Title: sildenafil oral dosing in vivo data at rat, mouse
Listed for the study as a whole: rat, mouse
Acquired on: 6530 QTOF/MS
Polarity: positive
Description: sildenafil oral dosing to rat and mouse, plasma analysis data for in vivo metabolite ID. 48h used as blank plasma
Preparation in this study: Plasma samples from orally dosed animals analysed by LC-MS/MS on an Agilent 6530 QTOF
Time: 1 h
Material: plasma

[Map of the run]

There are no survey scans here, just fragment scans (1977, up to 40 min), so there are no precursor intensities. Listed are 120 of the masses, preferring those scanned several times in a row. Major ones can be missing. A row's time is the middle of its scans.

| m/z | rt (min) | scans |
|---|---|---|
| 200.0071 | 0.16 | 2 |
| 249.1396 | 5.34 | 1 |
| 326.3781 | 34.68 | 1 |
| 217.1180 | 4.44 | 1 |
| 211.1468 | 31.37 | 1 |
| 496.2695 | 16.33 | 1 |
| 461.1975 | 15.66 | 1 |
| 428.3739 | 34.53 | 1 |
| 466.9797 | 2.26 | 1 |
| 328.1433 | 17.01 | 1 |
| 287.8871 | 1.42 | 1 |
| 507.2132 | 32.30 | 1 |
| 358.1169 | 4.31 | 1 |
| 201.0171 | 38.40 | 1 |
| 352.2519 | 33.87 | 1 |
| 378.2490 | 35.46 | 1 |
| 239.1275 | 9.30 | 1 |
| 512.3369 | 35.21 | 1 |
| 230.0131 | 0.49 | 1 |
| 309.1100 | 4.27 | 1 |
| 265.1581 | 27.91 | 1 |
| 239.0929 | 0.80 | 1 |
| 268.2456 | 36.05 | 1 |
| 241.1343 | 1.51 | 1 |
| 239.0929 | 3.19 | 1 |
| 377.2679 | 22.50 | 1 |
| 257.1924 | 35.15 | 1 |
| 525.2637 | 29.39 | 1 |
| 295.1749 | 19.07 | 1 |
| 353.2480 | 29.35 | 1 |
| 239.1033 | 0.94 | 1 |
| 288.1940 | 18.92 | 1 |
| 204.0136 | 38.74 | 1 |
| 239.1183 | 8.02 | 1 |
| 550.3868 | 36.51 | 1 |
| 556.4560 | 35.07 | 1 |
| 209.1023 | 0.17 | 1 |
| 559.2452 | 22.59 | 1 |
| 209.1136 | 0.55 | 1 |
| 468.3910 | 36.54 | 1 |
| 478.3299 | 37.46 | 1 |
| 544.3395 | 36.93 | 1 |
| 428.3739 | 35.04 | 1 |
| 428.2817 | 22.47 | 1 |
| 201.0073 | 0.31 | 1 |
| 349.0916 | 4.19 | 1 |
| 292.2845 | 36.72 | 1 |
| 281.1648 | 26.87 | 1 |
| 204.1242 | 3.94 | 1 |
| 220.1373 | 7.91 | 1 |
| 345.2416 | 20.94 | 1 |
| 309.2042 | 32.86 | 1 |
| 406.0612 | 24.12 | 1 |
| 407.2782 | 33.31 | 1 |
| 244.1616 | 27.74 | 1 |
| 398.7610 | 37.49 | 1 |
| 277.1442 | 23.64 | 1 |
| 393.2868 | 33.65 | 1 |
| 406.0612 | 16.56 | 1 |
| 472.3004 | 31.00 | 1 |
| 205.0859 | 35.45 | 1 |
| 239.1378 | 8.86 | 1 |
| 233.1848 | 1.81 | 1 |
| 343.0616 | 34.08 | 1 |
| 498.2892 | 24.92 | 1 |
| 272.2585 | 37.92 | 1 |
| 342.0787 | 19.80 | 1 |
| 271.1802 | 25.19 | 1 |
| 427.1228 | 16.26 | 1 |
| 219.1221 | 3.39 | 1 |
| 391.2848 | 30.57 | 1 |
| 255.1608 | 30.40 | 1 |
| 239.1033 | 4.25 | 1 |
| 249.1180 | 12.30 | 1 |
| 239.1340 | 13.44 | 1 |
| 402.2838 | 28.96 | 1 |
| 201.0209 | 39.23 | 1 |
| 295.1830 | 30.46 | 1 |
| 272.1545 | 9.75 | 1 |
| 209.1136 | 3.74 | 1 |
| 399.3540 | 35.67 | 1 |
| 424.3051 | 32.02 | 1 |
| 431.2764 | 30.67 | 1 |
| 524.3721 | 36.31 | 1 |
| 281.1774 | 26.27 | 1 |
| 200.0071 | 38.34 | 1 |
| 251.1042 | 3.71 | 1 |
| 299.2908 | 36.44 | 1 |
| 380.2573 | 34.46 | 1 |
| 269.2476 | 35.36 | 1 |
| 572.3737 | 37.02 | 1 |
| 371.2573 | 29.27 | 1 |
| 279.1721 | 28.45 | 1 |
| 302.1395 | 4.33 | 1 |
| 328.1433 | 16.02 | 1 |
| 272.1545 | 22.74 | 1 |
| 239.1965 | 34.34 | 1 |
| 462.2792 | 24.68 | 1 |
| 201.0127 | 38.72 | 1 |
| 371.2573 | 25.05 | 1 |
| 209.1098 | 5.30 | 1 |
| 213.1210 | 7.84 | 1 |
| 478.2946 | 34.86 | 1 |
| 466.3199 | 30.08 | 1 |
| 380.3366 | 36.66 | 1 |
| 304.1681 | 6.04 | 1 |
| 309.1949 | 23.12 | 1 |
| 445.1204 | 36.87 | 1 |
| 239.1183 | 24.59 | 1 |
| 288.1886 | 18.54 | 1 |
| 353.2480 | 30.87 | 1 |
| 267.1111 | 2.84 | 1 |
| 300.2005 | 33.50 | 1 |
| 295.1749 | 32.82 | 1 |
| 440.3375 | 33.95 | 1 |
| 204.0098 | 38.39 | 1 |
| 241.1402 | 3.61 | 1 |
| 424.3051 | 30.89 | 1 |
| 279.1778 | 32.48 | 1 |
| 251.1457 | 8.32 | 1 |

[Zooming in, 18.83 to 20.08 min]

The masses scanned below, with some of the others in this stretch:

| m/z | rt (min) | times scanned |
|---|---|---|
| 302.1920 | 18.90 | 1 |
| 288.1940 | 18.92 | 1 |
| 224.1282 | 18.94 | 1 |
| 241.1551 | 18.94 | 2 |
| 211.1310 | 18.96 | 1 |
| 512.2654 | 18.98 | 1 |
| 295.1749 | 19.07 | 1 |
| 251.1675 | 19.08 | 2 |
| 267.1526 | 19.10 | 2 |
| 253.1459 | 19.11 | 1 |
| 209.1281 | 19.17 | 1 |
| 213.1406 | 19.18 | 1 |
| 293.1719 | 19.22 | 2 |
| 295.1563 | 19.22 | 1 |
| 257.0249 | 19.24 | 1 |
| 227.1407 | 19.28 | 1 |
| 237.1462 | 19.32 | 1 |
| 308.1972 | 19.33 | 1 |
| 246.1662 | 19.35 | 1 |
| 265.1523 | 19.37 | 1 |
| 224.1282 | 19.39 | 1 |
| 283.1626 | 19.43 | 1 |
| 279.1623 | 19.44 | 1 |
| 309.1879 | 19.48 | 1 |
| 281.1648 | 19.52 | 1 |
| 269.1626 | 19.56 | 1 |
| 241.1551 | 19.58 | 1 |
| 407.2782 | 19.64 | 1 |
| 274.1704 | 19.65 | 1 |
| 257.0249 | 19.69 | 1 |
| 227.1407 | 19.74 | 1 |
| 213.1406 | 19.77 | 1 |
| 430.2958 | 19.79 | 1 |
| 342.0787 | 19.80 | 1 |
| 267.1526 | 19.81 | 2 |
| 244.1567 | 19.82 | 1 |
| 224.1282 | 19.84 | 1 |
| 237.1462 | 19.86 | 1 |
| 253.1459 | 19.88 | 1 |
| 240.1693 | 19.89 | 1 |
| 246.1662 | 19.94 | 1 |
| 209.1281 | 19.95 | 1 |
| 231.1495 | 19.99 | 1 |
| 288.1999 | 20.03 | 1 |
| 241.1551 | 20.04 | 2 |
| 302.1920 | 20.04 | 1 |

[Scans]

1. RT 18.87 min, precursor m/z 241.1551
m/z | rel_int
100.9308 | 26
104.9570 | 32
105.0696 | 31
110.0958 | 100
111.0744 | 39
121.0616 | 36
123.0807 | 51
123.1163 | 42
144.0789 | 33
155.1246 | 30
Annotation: Ion formula probably C12H21N2O3+. Much of the strong signal is not assigned to this ion.

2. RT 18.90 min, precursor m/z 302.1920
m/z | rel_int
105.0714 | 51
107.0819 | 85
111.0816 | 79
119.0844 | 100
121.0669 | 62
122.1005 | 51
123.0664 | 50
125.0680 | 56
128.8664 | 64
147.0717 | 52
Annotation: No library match. Formula: undetermined. Small ions: 107.0819 C3H11N2O2+.

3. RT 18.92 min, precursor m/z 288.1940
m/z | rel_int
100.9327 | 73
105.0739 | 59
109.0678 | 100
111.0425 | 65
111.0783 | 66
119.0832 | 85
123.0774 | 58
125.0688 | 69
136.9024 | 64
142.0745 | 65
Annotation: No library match. Formula: undetermined.

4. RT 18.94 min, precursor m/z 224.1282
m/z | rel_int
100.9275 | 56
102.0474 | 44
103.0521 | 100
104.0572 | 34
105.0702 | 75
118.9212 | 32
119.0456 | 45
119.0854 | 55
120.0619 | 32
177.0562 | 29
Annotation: Ion formula probably C12H18NO3+. Much of the strong signal is not assigned to this ion.

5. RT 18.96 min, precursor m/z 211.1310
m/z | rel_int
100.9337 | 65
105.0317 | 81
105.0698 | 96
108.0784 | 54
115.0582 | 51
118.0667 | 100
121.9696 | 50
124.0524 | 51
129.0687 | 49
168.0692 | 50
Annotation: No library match. Formula: undetermined. Small ions: 105.0698 C8H9+.

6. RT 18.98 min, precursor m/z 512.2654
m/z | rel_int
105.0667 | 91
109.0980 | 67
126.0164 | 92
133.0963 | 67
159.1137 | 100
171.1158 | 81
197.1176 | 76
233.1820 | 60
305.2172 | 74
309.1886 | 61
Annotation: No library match. Formula: undetermined.

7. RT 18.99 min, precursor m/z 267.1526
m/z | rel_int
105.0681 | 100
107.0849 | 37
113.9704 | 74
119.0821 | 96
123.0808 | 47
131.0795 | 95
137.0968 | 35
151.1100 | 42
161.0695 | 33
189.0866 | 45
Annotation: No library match. Formula: undetermined. Small ions: 137.0968 C9H13O+, 107.0849 C8H11+.

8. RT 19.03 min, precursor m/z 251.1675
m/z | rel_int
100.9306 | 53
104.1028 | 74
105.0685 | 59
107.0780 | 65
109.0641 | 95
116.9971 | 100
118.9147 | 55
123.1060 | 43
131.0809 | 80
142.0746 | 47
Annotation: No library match. Formula: undetermined.

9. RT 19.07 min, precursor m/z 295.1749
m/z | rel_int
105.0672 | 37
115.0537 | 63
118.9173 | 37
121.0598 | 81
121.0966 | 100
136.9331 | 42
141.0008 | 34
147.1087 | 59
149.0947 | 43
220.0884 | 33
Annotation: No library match. Formula: undetermined. Small ions: 121.0966 C4H13N2O2+.

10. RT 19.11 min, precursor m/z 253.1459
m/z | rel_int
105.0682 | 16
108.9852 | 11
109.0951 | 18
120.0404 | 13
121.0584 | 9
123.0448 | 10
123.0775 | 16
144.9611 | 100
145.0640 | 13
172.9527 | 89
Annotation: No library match. Formula: undetermined. Small ions: 123.0448 C7H7O2+.

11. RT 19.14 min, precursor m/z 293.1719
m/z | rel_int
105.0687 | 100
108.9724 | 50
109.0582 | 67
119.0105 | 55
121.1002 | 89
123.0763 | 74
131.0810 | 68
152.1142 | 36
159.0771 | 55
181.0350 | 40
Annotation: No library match. Formula: undetermined. Small ions: 131.0810 C5H11N2O2+.

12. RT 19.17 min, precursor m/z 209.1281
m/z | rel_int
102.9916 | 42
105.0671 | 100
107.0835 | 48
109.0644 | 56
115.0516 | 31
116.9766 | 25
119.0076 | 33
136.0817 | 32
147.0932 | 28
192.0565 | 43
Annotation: Ion formula probably C11H17N2O2+. A better scan would help confirm this. Much of the strong signal is not assigned to this ion.

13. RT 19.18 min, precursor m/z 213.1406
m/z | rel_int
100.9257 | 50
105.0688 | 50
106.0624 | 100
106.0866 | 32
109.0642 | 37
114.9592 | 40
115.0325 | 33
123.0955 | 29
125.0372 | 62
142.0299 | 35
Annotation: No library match. Formula: undetermined.

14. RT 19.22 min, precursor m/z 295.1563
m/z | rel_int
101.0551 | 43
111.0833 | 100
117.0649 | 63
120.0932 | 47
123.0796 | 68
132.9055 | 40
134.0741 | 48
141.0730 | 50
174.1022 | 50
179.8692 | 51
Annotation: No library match. Formula: undetermined. Small ions: 174.1022 C10H12N3+.

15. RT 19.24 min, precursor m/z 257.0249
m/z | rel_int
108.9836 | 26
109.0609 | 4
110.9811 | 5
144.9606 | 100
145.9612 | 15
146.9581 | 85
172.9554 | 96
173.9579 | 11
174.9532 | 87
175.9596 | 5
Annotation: Reads as inorganic or metal-containing ion. Confidence 0.80.

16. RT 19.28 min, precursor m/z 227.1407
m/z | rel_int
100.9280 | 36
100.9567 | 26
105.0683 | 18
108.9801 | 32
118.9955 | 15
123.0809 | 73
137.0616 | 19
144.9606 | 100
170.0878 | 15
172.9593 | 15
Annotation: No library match. Formula: undetermined.

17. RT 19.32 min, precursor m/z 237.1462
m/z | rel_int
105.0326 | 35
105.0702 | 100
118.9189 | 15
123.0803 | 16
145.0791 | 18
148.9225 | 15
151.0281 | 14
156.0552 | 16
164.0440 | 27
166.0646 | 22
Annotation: Ion formula probably C12H22NaO3+.

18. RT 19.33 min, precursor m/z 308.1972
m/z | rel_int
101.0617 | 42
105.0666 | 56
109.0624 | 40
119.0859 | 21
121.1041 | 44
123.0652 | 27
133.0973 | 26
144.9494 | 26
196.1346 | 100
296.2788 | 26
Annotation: Ion formula probably C16H26N3O3+. Much of the strong signal is not assigned to this ion.

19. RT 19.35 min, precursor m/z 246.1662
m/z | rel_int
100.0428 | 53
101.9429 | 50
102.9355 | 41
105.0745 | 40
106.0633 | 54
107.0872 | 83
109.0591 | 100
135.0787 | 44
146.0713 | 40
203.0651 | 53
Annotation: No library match. Formula: undetermined.

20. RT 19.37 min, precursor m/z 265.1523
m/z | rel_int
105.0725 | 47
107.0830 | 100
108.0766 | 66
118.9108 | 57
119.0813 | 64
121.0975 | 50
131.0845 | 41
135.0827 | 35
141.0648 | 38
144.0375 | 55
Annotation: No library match. Formula: undetermined. Small ions: 121.0975 C4H13N2O2+, 119.0813 C4H11N2O2+.

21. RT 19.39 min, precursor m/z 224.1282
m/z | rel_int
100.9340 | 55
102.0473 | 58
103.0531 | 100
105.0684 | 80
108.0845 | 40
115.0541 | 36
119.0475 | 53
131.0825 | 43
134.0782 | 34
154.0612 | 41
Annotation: Ion formula probably C12H18NO3+. Much of the strong signal is not assigned to this ion.

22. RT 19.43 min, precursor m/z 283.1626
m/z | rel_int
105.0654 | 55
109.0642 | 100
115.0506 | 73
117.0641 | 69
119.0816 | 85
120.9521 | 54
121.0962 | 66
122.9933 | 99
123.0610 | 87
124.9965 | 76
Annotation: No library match. Formula: undetermined. Small ions: 119.0816 C4H11N2O2+, 115.0506 C4H7N2O2+, 105.0654 C3H9N2O2+.

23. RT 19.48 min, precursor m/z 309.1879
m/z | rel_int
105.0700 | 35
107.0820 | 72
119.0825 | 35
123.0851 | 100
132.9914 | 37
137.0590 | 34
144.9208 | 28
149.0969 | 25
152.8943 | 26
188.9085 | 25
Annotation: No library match. Formula: undetermined. Small ions: 149.0969 C10H13O+, 107.0820 C3H11N2O2+, 105.0700 C8H9+.

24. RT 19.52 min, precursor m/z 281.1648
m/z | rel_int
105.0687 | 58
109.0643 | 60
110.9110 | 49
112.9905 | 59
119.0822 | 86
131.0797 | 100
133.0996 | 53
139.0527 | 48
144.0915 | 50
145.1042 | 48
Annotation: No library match. Formula: undetermined.

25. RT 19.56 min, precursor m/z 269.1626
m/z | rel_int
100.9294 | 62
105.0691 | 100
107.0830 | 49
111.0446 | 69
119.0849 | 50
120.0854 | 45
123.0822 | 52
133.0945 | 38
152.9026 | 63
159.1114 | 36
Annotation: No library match. Formula: undetermined. Small ions: 119.0849 C9H11+.

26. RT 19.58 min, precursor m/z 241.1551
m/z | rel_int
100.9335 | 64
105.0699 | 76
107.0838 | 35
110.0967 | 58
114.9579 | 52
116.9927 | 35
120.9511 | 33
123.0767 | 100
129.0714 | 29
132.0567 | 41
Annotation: Ion formula probably C12H21N2O3+. Much of the strong signal is not assigned to this ion.

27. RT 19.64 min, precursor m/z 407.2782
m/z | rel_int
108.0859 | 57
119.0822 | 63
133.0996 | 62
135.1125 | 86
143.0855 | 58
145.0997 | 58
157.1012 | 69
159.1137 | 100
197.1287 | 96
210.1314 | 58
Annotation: Ion formula probably C24H39O5+. A better scan would help confirm this. Much of the strong signal is not assigned to this ion.

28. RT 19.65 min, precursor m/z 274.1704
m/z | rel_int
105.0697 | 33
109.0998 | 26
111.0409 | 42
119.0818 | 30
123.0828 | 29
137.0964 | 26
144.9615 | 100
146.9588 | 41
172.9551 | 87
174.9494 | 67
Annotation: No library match. Formula: undetermined.

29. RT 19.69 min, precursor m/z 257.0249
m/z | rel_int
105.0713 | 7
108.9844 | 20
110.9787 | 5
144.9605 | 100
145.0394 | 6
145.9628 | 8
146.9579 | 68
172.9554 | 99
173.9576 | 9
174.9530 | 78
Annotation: Reads as inorganic or metal-containing ion. Confidence 0.80.

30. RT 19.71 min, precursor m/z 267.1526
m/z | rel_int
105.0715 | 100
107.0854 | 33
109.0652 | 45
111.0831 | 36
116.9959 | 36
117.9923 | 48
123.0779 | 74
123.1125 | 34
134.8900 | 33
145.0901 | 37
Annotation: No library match. Formula: undetermined. Small ions: 109.0652 C7H9O+, 107.0854 C8H11+.

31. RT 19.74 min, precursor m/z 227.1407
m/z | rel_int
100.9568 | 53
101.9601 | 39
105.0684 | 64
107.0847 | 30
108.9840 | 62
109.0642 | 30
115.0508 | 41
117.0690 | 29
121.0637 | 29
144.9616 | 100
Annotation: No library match. Formula: undetermined.

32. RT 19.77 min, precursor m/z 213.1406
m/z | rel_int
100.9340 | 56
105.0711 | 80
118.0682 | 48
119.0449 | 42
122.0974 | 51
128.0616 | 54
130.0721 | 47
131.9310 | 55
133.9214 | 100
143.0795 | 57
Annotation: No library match. Formula: undetermined.

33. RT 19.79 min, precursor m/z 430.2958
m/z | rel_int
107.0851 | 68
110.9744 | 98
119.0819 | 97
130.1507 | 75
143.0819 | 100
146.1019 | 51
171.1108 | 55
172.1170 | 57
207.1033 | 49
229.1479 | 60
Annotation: Ion formula probably C26H40NO4+. Much of the strong signal is not assigned to this ion.

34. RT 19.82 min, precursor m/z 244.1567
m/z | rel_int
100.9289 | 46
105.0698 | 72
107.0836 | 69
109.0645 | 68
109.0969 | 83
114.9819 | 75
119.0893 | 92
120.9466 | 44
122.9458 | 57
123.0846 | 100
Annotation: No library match. Formula: undetermined.

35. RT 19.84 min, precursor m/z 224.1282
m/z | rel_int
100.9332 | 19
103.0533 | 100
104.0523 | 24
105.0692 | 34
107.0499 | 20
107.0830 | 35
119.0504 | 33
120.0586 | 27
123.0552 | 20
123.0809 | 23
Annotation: Ion formula probably C12H18NO3+.

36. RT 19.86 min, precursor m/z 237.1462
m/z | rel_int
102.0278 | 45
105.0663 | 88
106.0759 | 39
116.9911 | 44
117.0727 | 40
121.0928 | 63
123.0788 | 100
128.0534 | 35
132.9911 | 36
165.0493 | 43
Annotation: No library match. Formula: undetermined. Small ions: 105.0663 C3H9N2O2+.

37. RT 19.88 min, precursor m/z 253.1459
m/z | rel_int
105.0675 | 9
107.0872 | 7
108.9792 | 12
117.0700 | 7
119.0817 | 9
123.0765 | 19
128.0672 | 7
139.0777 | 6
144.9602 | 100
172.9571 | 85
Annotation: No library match. Formula: undetermined. Small ions: 117.0700 C9H9+.

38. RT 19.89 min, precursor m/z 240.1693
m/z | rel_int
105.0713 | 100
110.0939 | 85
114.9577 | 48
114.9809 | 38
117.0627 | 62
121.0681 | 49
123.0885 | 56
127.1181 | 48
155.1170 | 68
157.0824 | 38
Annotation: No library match. Formula: undetermined.

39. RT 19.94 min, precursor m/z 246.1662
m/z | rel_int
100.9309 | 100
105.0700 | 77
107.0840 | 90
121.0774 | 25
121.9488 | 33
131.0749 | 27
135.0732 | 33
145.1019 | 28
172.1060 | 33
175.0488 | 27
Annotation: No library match. Formula: undetermined.

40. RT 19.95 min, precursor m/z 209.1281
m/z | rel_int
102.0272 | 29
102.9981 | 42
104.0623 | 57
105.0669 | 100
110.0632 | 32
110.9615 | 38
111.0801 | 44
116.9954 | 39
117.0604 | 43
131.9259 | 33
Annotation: Ion formula probably C11H17N2O2+. Much of the strong signal is not assigned to this ion.

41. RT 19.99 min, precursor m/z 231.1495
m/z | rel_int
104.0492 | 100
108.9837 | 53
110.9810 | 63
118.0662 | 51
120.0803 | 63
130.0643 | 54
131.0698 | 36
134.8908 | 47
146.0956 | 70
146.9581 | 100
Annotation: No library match. Formula: undetermined. Small ions: 120.0803 C8H10N+, 118.0662 C8H8N+, 104.0492 C7H6N+. Commonly read as 120.0803 (phenylalanine immonium), though other structures fit.

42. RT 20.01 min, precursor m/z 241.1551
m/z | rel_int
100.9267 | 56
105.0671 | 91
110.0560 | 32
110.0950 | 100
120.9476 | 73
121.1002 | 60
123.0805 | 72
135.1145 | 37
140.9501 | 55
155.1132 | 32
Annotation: Ion formula probably C12H21N2O3+. Much of the strong signal is not assigned to this ion.

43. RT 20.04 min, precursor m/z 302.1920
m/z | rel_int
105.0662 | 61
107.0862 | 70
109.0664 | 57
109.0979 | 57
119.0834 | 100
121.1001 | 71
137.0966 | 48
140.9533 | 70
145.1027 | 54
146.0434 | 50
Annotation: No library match. Formula: undetermined. Small ions: 137.0966 C9H13O+, 107.0862 C8H11+.

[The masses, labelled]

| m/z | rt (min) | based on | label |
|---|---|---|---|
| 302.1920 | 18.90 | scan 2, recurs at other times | no label (perhaps background, or a peak's tail) |
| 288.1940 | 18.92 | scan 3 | no label |
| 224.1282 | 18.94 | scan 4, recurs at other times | tentatively C12H18NO3+ (the spectrum may be mixed) (perhaps background, or a peak's tail) |
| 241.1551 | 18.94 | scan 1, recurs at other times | tentatively C12H21N2O3+ (the spectrum may be mixed) (perhaps background, or a peak's tail) |
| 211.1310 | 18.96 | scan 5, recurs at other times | no label (perhaps background, or a peak's tail) |
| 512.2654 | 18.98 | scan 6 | no label |
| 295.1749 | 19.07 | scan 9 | no label |
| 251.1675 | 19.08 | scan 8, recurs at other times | no label (perhaps background, or a peak's tail) |
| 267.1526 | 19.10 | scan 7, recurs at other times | no label (perhaps background, or a peak's tail) |
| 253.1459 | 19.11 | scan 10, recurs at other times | no label (perhaps background, or a peak's tail) |
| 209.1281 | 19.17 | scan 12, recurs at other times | tentatively C11H17N2O2+ (the spectrum may be mixed) (perhaps background, or a peak's tail) |
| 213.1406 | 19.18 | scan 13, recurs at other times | no label (perhaps background, or a peak's tail) |
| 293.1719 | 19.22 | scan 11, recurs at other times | no label (perhaps background, or a peak's tail) |
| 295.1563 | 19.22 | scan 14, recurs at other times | no label (perhaps background, or a peak's tail) |
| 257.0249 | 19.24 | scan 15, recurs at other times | probably an inorganic or metal-containing ion (perhaps background, or a peak's tail) |
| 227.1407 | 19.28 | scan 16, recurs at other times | no label (perhaps background, or a peak's tail) |
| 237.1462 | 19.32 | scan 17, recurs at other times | tentatively C12H22NaO3+ (perhaps background, or a peak's tail) |
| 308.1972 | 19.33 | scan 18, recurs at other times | tentatively C16H26N3O3+ (the spectrum may be mixed) (perhaps background, or a peak's tail) |
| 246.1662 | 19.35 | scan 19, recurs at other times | no label (perhaps background, or a peak's tail) |
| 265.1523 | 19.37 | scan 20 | no label |
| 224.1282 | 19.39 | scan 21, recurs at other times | tentatively C12H18NO3+ (the spectrum may be mixed) (perhaps background, or a peak's tail) |
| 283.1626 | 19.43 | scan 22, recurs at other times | no label (perhaps background, or a peak's tail) |
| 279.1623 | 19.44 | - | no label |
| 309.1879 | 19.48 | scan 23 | no label |
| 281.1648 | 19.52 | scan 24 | no label |
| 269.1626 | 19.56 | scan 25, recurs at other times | no label (perhaps background, or a peak's tail) |
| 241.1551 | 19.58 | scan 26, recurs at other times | tentatively C12H21N2O3+ (the spectrum may be mixed) (perhaps background, or a peak's tail) |
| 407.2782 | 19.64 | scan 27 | tentatively C24H39O5+ (the spectrum may be mixed) |
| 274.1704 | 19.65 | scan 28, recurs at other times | no label (perhaps background, or a peak's tail) |
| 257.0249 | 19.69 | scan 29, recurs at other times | probably an inorganic or metal-containing ion (perhaps background, or a peak's tail) |
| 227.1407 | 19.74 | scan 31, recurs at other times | no label (perhaps background, or a peak's tail) |
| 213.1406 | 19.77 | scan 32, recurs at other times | no label (perhaps background, or a peak's tail) |
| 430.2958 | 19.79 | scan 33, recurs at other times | tentatively C26H40NO4+ (the spectrum may be mixed) (perhaps background, or a peak's tail) |
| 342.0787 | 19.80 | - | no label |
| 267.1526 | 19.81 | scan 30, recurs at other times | no label (perhaps background, or a peak's tail) |
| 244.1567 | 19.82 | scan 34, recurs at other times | no label (perhaps background, or a peak's tail) |
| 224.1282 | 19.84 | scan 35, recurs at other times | tentatively C12H18NO3+ (perhaps background, or a peak's tail) |
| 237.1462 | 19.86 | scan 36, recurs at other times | no label (perhaps background, or a peak's tail) |
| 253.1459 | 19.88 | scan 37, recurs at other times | no label (perhaps background, or a peak's tail) |
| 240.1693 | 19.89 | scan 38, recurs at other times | no label (perhaps background, or a peak's tail) |
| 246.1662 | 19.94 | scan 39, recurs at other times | no label (perhaps background, or a peak's tail) |
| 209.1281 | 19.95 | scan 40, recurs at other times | tentatively C11H17N2O2+ (the spectrum may be mixed) (perhaps background, or a peak's tail) |
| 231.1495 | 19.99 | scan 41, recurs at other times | no label (perhaps background, or a peak's tail) |
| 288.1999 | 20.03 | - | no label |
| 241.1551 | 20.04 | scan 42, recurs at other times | tentatively C12H21N2O3+ (the spectrum may be mixed) (perhaps background, or a peak's tail) |
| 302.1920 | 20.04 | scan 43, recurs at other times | no label (perhaps background, or a peak's tail) |